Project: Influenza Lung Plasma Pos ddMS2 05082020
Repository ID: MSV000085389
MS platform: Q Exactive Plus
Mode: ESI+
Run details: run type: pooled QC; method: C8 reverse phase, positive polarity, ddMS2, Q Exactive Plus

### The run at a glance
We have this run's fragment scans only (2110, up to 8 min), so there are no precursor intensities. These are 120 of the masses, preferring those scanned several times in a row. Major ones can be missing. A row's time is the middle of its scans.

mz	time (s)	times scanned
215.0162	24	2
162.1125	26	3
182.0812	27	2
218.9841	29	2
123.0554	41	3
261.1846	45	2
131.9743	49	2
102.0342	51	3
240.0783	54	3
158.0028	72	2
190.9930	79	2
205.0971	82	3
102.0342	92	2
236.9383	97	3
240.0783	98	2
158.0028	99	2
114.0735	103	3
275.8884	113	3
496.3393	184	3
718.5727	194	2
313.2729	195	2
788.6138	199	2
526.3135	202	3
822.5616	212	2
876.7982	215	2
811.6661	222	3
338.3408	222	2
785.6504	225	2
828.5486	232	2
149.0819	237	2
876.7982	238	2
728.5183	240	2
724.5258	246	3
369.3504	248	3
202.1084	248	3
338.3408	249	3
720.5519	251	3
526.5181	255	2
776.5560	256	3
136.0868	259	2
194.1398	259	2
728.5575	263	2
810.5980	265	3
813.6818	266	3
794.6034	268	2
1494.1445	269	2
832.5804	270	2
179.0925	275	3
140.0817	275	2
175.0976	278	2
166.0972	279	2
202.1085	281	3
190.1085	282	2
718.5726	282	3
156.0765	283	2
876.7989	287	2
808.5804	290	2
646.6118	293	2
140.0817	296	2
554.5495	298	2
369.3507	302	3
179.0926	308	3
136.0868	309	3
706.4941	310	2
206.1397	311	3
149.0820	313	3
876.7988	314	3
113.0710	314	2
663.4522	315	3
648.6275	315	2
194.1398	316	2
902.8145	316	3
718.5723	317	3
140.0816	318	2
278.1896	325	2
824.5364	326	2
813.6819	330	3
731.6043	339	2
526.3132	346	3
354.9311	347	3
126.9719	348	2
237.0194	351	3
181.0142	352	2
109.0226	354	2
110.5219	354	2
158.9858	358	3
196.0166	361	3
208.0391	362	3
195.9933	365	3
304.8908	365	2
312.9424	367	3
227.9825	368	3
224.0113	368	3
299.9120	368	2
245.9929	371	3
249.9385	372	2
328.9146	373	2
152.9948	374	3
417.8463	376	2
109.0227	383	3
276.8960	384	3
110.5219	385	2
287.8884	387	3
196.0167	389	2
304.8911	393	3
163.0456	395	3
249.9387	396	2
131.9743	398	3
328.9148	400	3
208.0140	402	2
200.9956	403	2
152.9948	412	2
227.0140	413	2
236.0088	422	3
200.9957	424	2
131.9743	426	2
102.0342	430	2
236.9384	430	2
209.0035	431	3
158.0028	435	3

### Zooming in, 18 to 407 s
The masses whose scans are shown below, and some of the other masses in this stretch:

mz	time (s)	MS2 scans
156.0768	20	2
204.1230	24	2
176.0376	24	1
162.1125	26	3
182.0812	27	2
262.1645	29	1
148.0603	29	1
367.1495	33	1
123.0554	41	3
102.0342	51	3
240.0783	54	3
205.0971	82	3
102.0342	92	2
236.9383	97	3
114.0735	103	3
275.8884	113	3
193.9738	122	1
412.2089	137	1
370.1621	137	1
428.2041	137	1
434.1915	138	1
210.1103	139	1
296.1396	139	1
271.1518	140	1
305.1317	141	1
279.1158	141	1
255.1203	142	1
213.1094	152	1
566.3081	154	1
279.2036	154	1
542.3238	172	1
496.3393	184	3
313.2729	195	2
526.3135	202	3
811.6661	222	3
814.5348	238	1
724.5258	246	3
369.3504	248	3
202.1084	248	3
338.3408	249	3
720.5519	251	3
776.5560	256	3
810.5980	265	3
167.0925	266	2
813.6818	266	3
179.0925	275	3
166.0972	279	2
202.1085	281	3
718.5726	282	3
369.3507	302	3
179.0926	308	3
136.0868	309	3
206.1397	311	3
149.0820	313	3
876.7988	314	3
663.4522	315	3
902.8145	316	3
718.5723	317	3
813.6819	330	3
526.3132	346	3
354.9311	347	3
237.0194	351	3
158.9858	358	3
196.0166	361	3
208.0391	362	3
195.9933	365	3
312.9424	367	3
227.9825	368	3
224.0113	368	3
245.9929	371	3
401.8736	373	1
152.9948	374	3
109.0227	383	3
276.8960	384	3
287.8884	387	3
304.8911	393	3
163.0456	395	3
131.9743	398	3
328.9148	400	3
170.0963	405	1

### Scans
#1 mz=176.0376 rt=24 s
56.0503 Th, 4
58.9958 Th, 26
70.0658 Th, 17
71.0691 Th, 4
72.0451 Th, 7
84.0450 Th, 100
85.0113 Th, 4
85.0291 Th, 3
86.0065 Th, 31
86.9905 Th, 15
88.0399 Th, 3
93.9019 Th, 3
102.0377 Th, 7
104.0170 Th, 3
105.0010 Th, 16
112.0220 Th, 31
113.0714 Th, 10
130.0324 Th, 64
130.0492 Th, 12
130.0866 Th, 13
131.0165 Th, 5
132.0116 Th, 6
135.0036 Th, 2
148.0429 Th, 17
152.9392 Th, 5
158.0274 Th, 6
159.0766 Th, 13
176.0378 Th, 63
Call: Composition C6H10NO3S+; not identified further. Confidence 0.99. Likely class: Carboxylic acids and derivatives.
Peak formulas, by exact mass: 176.0378 = C6H10NO3S+ (precursor); 158.0274 = C6H8NO2S+ loss of H2O; 148.0429 = C5H10NO2S+ loss of CO; 132.0116 = C4H6NO2S+ loss of C2H4O; 131.0165 = C5H7O2S+ loss of CH3NO; 130.0324 = C5H8NOS+ loss of CH2O2; 112.0220 = C5H6NS+ loss of CH2O2 + H2O; 105.0010 = C3H5O2S+ loss of C3H5NO; 102.0377 = C4H8NS+ loss of C2H2O3; 86.9905 = C3H3OS+ loss of C3H7NO2; 86.0065 = C3H4NS+ loss of C3H6O3; 84.0450 = C4H6NO+ loss of C2H4O2S; 72.0451 = C3H6NO+; 70.0658 = C4H8N+; 58.9958 = C2H3S+; 56.0503 = C3H6N+

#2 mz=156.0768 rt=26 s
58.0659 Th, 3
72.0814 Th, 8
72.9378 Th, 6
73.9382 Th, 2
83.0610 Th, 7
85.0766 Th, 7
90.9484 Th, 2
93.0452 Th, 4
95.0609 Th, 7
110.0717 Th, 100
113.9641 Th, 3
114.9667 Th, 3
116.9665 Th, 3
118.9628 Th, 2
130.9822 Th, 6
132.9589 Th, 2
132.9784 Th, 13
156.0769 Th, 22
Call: [M+H]+ of C6H9N3O2. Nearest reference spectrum histidine, NC(Cc1cnc[nH]1)C(=O)O; the fit is partial, so an isomer is as likely. (Organic acids and derivatives > Carboxylic acids and derivatives).
Peak formulas, by exact mass: 156.0769 = C6H10N3O2+ (precursor); 110.0717 = C5H8N3+ loss of CH2O2; 95.0609 = C5H7N2+ loss of CH3NO2; 93.0452 = C5H5N2+ loss of CH5NO2; 83.0610 = C4H7N2+ loss of C2H3NO2

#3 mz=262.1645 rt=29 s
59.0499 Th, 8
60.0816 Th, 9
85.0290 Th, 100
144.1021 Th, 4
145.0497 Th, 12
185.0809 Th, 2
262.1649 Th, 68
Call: Lipid: CAR 5:0;O (C12H23NO5, [M+H]+).
Peak formulas, by exact mass: 262.1649 = C12H24NO5+ (precursor); 145.0497 = C6H9O4+; 85.0290 = C4H5O2+; 60.0816 = C3H10N+; 59.0499 = C3H7O+

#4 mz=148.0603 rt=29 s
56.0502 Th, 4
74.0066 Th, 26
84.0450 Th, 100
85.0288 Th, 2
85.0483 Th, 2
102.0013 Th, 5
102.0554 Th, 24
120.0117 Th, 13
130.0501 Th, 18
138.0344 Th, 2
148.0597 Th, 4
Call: glutamic acid, C5H9NO4, [M+H]+, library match (level 2). SMILES NC(CCC(=O)O)C(=O)O. Belongs to Organic acids and derivatives > Carboxylic acids and derivatives.
Peak formulas, by exact mass: 148.0597 = C5H10NO4+ (precursor); 130.0501 = C5H8NO3+ loss of H2O; 102.0554 = C4H8NO2+ loss of CH2O2; 85.0288 = C4H5O2+ loss of CH5NO2; 84.0450 = C4H6NO+ loss of CH2O2 + H2O; 56.0502 = C3H6N+ loss of C2H4O4

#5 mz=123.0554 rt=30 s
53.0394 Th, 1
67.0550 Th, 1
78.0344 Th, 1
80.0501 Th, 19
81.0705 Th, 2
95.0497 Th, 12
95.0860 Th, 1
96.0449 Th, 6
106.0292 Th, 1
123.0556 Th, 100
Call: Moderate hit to Nicotinamide, NC(=O)c1cccnc1; C6H6N2O as [M+H]+. The formula is firmer than the structure. The isomer Isonicotinamide (NC(=O)c1ccncc1) fits about as well.
Peak formulas, by exact mass: 123.0556 = C6H7N2O+ (precursor); 106.0292 = C6H4NO+ loss of NH3; 96.0449 = C5H6NO+ loss of HCN; 80.0501 = C5H6N+ loss of HNCO; 78.0344 = C5H4N+ loss of CH3NO; 53.0394 = C4H5+ loss of C2H2N2O

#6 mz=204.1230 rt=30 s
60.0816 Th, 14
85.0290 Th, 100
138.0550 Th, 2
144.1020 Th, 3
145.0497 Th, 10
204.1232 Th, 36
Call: Composition C9H18NO4+; not identified further. Confidence 1.00. Likely class: Carboxylic acids and derivatives.
Peak formulas, by exact mass: 204.1232 = C9H18NO4+ (precursor); 145.0497 = C6H9O4+ loss of C3H9N; 85.0290 = C4H5O2+; 60.0816 = C3H10N+

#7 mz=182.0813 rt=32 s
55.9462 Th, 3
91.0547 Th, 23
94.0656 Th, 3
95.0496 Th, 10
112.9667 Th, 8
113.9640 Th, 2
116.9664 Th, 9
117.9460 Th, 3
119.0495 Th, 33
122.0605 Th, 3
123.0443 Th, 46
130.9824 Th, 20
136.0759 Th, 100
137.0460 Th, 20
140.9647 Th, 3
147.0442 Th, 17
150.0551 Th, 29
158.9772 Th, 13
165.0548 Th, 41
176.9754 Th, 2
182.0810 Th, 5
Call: C9H11NO3, [M+H]+: Tyrosine or an isomer (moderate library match). NC(Cc1ccc(O)cc1)C(=O)O. Compound class: Organic acids and derivatives > Carboxylic acids and derivatives.
Peak formulas, by exact mass: 182.0810 = C9H12NO3+ (precursor); 165.0548 = C9H9O3+ loss of NH3; 147.0442 = C9H7O2+ loss of H2O + NH3; 136.0759 = C8H10NO+ loss of CH2O2; 123.0443 = C7H7O2+ loss of C2H5NO; 119.0495 = C8H7O+ loss of CH5NO2; 95.0496 = C6H7O+ loss of C3H5NO2; 91.0547 = C7H7+ loss of C2H5NO3

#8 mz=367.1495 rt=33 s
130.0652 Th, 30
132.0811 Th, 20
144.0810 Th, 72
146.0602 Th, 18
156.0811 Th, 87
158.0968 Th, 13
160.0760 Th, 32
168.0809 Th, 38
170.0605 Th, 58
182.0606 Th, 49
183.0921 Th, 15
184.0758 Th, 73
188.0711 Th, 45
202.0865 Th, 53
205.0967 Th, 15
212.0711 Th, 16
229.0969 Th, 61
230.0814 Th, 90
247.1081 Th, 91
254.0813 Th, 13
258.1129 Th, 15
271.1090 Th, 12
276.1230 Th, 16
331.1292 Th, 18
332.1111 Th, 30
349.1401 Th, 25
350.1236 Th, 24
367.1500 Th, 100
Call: Level 4: C17H22N2O7 | [M+H]+.
Peak formulas, by exact mass: 367.1500 = C17H23N2O7+ (precursor); 350.1236 = C17H20NO7+ loss of NH3; 349.1401 = C17H21N2O6+ loss of H2O; 331.1292 = C17H19N2O5+ loss of 2 H2O; 276.1230 = C15H18NO4+ loss of C2H5NO3; 271.1090 = C15H15N2O3+; 258.1129 = C15H16NO3+; 254.0813 = C15H12NO3+; 247.1081 = C13H15N2O3+; 230.0814 = C13H12NO3+; 202.0865 = C12H12NO2+; 188.0711 = C11H10NO2+; 184.0758 = C12H10NO+; 183.0921 = C12H11N2+; 182.0606 = C12H8NO+; 170.0605 = C11H8NO+; 168.0809 = C12H10N+; 160.0760 = C10H10NO+; 158.0968 = C11H12N+; 156.0811 = C11H10N+; 146.0602 = C9H8NO+; 144.0810 = C10H10N+; 132.0811 = C9H10N+; 130.0652 = C9H8N+

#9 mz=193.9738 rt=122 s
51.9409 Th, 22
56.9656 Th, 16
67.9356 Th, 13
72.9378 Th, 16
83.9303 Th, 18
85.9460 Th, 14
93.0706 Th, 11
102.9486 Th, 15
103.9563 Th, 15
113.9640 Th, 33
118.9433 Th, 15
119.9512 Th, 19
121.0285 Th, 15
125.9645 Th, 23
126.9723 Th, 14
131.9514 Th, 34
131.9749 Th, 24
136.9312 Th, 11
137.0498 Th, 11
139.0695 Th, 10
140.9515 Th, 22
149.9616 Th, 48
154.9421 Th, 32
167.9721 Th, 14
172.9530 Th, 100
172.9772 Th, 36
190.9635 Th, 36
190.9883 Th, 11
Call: Reads as inorganic or metal-containing ion. Confidence 0.65.

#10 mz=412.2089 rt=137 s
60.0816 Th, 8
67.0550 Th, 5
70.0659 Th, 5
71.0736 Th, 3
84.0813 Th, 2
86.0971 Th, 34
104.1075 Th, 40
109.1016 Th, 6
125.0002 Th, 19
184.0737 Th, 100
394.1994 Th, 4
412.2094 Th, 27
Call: A weak lead: LPC 9:1;O, C17H34NO8P, [M+H]+. Confidence 0.76.
Peak formulas, by exact mass: 412.2094 = C17H35NO8P+ (precursor); 184.0737 = C5H15NO4P+; 125.0002 = C2H6O4P+; 109.1016 = C8H13+; 104.1075 = C5H14NO+; 86.0971 = C5H12N+; 70.0659 = C4H8N+; 67.0550 = C5H7+; 60.0816 = C3H10N+

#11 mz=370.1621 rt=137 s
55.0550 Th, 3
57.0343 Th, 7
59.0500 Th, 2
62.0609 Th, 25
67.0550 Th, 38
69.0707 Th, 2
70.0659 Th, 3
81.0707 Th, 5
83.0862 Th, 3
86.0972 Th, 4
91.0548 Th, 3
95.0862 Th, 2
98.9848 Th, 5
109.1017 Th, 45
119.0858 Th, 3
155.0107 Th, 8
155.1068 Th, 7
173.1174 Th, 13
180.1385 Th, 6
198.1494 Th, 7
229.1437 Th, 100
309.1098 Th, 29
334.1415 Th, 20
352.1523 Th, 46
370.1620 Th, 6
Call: A weak lead: LPE 9:1;O, C14H28NO8P, [M+H]+. Confidence 0.94.
Peak formulas, by exact mass: 370.1620 = C14H29NO8P+ (precursor); 352.1523 = C14H27NO7P+ loss of H2O; 334.1415 = C14H25NO6P+ loss of 2 H2O; 309.1098 = C12H22O7P+ loss of C2H7NO; 229.1437 = C12H21O4+; 198.1494 = C11H20NO2+; 180.1385 = C11H18NO+; 173.1174 = C9H17O3+; 155.1068 = C9H15O2+; 155.0107 = C3H8O5P+; 109.1017 = C8H13+; 98.9848 = H4O4P+; 86.0972 = C5H12N+; 81.0707 = C6H9+; 67.0550 = C5H7+; 62.0609 = C2H8NO+; 57.0343 = C3H5O+

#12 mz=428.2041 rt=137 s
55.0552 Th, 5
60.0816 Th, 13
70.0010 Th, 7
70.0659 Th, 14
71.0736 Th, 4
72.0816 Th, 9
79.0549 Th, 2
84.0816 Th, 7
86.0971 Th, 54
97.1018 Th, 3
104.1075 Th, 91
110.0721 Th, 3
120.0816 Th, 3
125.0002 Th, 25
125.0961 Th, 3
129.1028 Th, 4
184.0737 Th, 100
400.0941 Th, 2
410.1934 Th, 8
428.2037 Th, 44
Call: Likely the lipid LPC 9:1;O2 (C17H34NO9P, [M+H]+). Confidence 0.77.
Peak formulas, by exact mass: 428.2037 = C17H35NO9P+ (precursor); 184.0737 = C5H15NO4P+; 125.0002 = C2H6O4P+; 104.1075 = C5H14NO+; 86.0971 = C5H12N+; 84.0816 = C5H10N+; 72.0816 = C4H10N+; 70.0659 = C4H8N+; 60.0816 = C3H10N+; 55.0552 = C4H7+

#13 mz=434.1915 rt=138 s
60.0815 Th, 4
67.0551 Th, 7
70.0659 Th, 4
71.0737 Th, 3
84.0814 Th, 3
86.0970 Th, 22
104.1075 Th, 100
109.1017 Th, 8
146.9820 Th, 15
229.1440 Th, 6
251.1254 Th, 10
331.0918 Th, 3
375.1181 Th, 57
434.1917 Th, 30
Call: Comes out with scan 10, and together they fit one molecule, C17H34NO8P, as [M+H]+ there and [M+Na]+ here. A weak lead: LPC 9:1;O, C17H34NO8P, [M+Na]+. Confidence 0.51.
Peak formulas, by exact mass: 434.1917 = C17H34NNaO8P+ (precursor); 375.1181 = C14H25NaO8P+ loss of C3H9N; 251.1254 = C12H20NaO4+; 229.1440 = C12H21O4+; 146.9820 = C2H5NaO4P+; 109.1017 = C8H13+; 104.1075 = C5H14NO+; 86.0970 = C5H12N+; 70.0659 = C4H8N+; 67.0551 = C5H7+

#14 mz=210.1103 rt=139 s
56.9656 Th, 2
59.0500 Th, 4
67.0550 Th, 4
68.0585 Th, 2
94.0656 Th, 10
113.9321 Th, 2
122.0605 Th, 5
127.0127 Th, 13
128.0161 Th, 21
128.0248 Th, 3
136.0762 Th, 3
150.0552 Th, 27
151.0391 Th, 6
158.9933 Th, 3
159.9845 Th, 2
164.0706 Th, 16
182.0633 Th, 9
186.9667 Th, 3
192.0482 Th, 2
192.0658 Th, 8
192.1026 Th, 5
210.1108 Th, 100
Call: Composition C9H17NNaO3+; not identified further. This ion alone may not settle the call.

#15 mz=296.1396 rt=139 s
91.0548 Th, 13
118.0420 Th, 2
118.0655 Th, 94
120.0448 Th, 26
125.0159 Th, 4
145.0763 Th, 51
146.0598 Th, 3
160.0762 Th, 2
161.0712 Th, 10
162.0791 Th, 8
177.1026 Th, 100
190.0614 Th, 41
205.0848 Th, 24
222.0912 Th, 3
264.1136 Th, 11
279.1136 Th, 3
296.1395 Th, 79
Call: Tentative formulas, best first: C17H18N3O2+ 0.88. If right, neutral C17H17N3O2, [M+H]+. Assuming C17H18N3O2+: fragment formulas: 264.1136 C16H14N3O+, 190.0614 C9H8N3O2+, 177.1026 C10H13N2O+, 161.0712 C9H9N2O+, 145.0763 C9H9N2+, 120.0448 C7H6NO+, 118.0655 C8H8N+, 91.0548 C7H7+.

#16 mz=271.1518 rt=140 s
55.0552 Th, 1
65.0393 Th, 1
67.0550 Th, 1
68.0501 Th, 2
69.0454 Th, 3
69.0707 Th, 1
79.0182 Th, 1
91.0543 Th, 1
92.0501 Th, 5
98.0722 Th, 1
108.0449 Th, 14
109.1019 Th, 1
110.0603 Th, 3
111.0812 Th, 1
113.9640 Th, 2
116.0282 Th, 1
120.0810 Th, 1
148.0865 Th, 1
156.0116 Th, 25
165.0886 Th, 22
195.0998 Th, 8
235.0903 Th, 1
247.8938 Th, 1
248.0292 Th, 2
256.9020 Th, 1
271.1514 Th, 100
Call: Small ions: 108.0449 C6H6NO+, 92.0501 C6H6N+, 69.0454 C3H5N2+, 68.0501 C4H6N+, 65.0393 C5H5+.

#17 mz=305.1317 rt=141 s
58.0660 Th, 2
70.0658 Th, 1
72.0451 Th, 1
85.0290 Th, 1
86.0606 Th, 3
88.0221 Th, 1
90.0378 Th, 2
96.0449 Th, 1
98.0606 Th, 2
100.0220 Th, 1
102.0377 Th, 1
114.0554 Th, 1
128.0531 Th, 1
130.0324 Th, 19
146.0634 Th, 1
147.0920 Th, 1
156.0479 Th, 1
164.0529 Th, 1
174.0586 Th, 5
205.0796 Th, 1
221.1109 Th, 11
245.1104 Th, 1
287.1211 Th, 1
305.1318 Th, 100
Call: Likely formula C16H20N2O2S ([M+H]+, ion C16H21N2O2S+). Confidence 0.80.
Peak formulas, by exact mass: 305.1318 = C16H21N2O2S+ (precursor); 221.1109 = C12H17N2S+ loss of C4H4O2; 174.0586 = C7H12NO2S+; 156.0479 = C7H10NOS+; 130.0324 = C5H8NOS+; 128.0531 = C6H10NS+; 114.0554 = C5H8NO2+; 100.0220 = C4H6NS+; 98.0606 = C5H8NO+; 96.0449 = C5H6NO+; 90.0378 = C3H8NS+; 88.0221 = C3H6NS+; 86.0606 = C4H8NO+; 85.0290 = C4H5O2+; 70.0658 = C4H8N+; 58.0660 = C3H8N+

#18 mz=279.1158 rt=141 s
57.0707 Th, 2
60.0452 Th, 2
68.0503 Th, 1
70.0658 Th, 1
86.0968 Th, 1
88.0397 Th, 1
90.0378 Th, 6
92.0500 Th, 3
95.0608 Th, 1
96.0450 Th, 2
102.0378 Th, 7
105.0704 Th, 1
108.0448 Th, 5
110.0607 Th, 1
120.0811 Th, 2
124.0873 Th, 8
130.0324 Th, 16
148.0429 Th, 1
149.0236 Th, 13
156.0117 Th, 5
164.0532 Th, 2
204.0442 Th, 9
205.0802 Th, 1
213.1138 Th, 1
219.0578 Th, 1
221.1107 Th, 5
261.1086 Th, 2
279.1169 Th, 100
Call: Best ion formula, uncertain: C14H19N2O2S+. This ion alone may not settle the call. Confidence 0.61.
Peak formulas, by exact mass: 279.1169 = C14H19N2O2S+ (precursor); 221.1107 = C12H17N2S+ loss of C2H2O2; 205.0802 = C11H13N2S+ loss of C3H6O2; 164.0532 = C9H10NS+; 156.0117 = C6H6NO2S+; 148.0429 = C5H10NO2S+; 130.0324 = C5H8NOS+; 120.0811 = C8H10N+; 110.0607 = C6H8NO+; 108.0448 = C6H6NO+; 105.0704 = C8H9+; 102.0378 = C4H8NS+; 96.0450 = C5H6NO+; 95.0608 = C5H7N2+; 92.0500 = C6H6N+; 90.0378 = C3H8NS+; 88.0397 = C3H6NO2+; 86.0968 = C5H12N+; 70.0658 = C4H8N+; 68.0503 = C4H6N+; 60.0452 = C2H6NO+; 57.0707 = C4H9+

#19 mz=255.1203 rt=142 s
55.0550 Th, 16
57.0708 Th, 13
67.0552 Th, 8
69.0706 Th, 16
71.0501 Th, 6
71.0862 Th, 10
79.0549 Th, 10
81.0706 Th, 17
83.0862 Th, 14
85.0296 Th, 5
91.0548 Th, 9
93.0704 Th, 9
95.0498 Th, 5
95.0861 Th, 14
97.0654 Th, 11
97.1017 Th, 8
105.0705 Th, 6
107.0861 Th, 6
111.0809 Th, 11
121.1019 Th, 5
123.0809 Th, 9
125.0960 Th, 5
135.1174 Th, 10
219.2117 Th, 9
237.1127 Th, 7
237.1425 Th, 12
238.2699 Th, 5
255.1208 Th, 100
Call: Small ions: 111.0809 C7H11O+, 105.0705 C8H9+, 97.1017 C7H13+, 97.0654 C6H9O+, 95.0861 C7H11+, 93.0704 C7H9+, 91.0548 C7H7+, 85.0296 C4H5O2+, 83.0862 C6H11+, 81.0706 C6H9+, 79.0549 C6H7+, 71.0862 C5H11+, 71.0501 C4H7O+, 69.0706 C5H9+, 67.0552 C5H7+, 57.0708 C4H9+, 55.0550 C4H7+. Commonly read as 91.0548 (benzyl or tropylium), though other structures fit. Tentative formulas, best first: C11H20NaO5+ 0.10.

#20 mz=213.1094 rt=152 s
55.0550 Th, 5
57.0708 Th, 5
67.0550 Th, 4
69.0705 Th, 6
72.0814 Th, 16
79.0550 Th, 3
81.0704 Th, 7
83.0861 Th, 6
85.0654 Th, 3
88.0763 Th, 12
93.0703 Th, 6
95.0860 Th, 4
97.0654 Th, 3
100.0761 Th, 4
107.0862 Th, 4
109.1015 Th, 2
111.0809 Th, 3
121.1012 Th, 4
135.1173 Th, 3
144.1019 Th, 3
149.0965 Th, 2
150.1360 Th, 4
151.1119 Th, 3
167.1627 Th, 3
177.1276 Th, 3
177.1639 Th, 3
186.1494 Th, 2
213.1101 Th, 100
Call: Small ions: 85.0654 C5H9O+, 83.0861 C6H11+, 69.0705 C5H9+, 57.0708 C4H9+, 55.0550 C4H7+.

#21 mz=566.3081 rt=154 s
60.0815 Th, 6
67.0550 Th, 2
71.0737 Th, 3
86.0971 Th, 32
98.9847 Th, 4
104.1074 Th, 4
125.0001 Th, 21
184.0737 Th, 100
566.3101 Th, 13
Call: Best ion formula, uncertain: C24H50NNaO10P+. This ion alone may not settle the call. Confidence 0.77.
Peak formulas, by exact mass: 566.3101 = C24H50NNaO10P+ (precursor); 86.0971 = C5H12N+; 60.0815 = C3H10N+

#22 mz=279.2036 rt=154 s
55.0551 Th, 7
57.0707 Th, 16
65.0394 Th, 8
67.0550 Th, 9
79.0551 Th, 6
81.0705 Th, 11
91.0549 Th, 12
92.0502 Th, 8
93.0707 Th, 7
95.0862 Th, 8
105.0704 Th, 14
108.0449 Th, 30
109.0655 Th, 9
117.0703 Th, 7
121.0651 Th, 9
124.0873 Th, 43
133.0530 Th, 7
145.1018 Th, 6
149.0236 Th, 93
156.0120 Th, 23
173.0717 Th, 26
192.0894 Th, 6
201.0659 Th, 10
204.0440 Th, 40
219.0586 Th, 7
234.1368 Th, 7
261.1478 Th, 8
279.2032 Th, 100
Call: Small ions: 95.0862 C7H11+, 81.0705 C6H9+, 79.0551 C6H7+, 67.0550 C5H7+, 65.0394 C5H5+, 57.0707 C4H9+, 55.0551 C4H7+.

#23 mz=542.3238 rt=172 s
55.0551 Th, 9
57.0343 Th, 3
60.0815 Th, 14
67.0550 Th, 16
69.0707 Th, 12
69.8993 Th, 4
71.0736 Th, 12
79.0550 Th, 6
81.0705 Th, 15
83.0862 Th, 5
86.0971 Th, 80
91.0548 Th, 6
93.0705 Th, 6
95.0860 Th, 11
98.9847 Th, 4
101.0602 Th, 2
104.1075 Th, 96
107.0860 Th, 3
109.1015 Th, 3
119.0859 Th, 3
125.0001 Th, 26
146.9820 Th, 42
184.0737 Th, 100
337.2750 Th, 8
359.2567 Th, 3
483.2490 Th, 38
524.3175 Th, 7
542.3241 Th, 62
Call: Best ion formula, uncertain: C26H50NNaO7P+. Confidence 0.84. Likely class: Glycerophospholipids.
Peak formulas, by exact mass: 542.3241 = C26H50NNaO7P+ (precursor); 483.2490 = C23H41NaO7P+ loss of C3H9N; 337.2750 = C21H37O3+; 146.9820 = C2H5NaO4P+; 104.1075 = C5H14NO+; 95.0860 = C7H11+; 93.0705 = C7H9+; 91.0548 = C7H7+; 86.0971 = C5H12N+; 83.0862 = C6H11+; 81.0705 = C6H9+; 79.0550 = C6H7+; 69.0707 = C5H9+; 67.0550 = C5H7+; 60.0815 = C3H10N+; 55.0551 = C4H7+

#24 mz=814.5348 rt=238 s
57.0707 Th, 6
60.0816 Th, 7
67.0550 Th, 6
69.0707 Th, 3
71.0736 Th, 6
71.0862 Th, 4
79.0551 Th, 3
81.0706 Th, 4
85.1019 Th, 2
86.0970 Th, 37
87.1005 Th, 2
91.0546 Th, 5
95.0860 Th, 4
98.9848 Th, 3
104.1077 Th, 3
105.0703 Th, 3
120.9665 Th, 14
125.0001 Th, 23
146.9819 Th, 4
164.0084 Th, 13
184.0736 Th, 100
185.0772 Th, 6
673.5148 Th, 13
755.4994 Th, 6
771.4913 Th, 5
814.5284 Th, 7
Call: Best ion formula, uncertain: C45H78NNaO8P+. Confidence 0.85. Likely class: Glycerophospholipids. This ion alone may not settle the call.
Peak formulas, by exact mass: 755.4994 = C43H73NaO7P+ loss of C2H5NO; 164.0084 = C2H8NNaO4P+; 91.0546 = C7H7+; 86.0970 = C5H12N+; 81.0706 = C6H9+; 71.0862 = C5H11+; 67.0550 = C5H7+; 60.0816 = C3H10N+; 57.0707 = C4H9+

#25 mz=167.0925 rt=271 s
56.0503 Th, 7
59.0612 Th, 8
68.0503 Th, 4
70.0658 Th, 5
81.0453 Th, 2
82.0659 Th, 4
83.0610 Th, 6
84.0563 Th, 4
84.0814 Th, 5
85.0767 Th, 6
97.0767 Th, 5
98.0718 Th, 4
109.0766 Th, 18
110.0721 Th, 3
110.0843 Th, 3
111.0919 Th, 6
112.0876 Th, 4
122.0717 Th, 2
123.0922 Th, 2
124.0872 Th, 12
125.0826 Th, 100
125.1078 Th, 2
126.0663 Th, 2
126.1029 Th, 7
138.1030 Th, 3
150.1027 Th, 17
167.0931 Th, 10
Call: Likely formula C7H10N4O ([M+H]+, ion C7H11N4O+). Confidence 0.90. Likely class: Organonitrogen compounds.
Peak formulas, by exact mass: 167.0931 = C7H11N4O+ (precursor); 125.0826 = C5H9N4+ loss of C2H2O; 124.0872 = C6H10N3+ loss of HNCO; 111.0919 = C6H11N2+ loss of CN2O; 109.0766 = C6H9N2+ loss of CH2N2O; 98.0718 = C4H8N3+ loss of C3H3NO; 97.0767 = C5H9N2+ loss of C2H2N2O; 85.0767 = C4H9N2+ loss of C3H2N2O; 84.0814 = C5H10N+ loss of C2HN3O; 84.0563 = C3H6N3+ loss of C4H5NO; 83.0610 = C4H7N2+ loss of C3H4N2O; 82.0659 = C5H8N+ loss of C2H3N3O; 70.0658 = C4H8N+ loss of C3H3N3O; 68.0503 = C4H6N+ loss of C3H5N3O; 59.0612 = C2H7N2+; 56.0503 = C3H6N+
Chance of each structure for C7H10N4O [M+H]+: CC(=O)Nc1nc(C)nc(C)n1 (in silico), p=0.09; CC(=O)Nc1nnc(C)c(C)n1 (in silico), p=0.05; N-(4-amino-2-methylpyrimidin-5-yl)acetamide, CC(=O)Nc1cnc(C)nc1N, p=0.04; none of these, p=0.82

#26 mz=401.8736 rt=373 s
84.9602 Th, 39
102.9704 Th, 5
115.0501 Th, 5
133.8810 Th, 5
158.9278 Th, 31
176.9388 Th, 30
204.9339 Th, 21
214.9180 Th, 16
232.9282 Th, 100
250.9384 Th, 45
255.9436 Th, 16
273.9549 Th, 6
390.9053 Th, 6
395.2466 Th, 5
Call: Reads as inorganic or metal-containing ion. Confidence 0.80.

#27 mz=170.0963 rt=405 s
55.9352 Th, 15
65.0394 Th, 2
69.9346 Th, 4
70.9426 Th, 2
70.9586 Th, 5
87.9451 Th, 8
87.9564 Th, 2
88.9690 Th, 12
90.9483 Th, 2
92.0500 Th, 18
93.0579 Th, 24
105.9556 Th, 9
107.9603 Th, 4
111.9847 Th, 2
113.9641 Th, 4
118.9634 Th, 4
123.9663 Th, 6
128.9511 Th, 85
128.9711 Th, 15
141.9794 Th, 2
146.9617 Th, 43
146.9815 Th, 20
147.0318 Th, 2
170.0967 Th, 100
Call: Composition C12H12N+; not identified further. Much of the strong signal is not assigned to this ion.

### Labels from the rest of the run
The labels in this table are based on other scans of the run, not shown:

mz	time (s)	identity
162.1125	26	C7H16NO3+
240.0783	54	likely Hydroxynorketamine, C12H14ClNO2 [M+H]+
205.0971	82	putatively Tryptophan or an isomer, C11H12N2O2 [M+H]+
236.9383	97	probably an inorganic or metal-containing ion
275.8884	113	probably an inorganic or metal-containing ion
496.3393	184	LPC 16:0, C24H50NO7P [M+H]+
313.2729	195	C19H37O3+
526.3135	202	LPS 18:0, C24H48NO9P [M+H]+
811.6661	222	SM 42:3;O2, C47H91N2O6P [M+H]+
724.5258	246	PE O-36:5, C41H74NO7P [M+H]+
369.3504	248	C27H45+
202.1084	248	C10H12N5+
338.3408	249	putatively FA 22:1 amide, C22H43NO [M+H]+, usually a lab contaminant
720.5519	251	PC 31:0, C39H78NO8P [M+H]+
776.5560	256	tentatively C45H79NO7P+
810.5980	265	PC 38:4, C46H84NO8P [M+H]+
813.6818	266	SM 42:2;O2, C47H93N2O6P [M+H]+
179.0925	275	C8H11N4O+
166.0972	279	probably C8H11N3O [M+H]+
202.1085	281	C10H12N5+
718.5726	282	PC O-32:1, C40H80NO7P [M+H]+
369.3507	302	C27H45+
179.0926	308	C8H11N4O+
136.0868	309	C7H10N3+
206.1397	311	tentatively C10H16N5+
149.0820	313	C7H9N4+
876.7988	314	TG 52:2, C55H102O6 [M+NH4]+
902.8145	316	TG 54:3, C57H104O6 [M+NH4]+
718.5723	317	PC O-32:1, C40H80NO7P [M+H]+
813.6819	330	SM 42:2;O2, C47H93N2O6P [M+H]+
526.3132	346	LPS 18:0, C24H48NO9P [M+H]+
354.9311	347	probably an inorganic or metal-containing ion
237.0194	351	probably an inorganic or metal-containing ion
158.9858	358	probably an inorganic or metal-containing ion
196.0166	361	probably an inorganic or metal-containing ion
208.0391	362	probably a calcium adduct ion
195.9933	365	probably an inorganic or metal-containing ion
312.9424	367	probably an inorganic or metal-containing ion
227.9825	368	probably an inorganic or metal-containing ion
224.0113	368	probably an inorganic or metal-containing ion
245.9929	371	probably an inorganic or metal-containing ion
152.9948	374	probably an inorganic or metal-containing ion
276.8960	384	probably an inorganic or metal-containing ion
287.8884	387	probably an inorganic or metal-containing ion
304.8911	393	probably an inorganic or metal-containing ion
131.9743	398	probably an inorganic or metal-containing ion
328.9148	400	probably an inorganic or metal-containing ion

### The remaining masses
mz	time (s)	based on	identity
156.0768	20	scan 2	tentatively histidine or an isomer, C6H9N3O2 [M+H]+
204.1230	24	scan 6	C9H18NO4+
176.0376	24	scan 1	C6H10NO3S+
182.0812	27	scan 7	tentatively Tyrosine or an isomer, C9H11NO3 [M+H]+
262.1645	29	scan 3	CAR 5:0;O, C12H23NO5 [M+H]+
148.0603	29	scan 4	putatively glutamic acid, C5H9NO4 [M+H]+
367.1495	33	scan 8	probably C17H22N2O7 [M+H]+
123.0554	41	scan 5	tentatively Nicotinamide or an isomer, C6H6N2O [M+H]+
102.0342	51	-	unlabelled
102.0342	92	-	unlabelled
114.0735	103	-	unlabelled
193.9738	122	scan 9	probably an inorganic or metal-containing ion
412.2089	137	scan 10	tentatively LPC 9:1;O, C17H34NO8P [M+H]+
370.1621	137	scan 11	tentatively LPE 9:1;O, C14H28NO8P [M+H]+
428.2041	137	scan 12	likely LPC 9:1;O2, C17H34NO9P [M+H]+
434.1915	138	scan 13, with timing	probably [M+Na]+ of the molecule that gives 412.2089 (tentatively LPC 9:1;O)
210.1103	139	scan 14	probably C9H17NNaO3+
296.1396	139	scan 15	unlabelled
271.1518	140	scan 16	unlabelled
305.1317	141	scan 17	probably C16H20N2O2S [M+H]+
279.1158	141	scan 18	tentatively C14H19N2O2S+
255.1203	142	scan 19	unlabelled
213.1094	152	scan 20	unlabelled
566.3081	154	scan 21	tentatively C24H50NNaO10P+
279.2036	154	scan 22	unlabelled
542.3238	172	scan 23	tentatively C26H50NNaO7P+
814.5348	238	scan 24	tentatively C45H78NNaO8P+
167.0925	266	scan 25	probably C7H10N4O [M+H]+
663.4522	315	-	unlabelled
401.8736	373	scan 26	probably an inorganic or metal-containing ion
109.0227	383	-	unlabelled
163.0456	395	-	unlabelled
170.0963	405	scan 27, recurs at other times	probably C12H12N+ (the spectrum may be mixed) (perhaps background, or a peak's tail)

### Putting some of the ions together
- At 137 s, 2 masses probably come from one molecule, tentatively LPC 9:1;O (C17H34NO8P): 412.2089 [M+H]+ and 434.1915 [M+Na]+.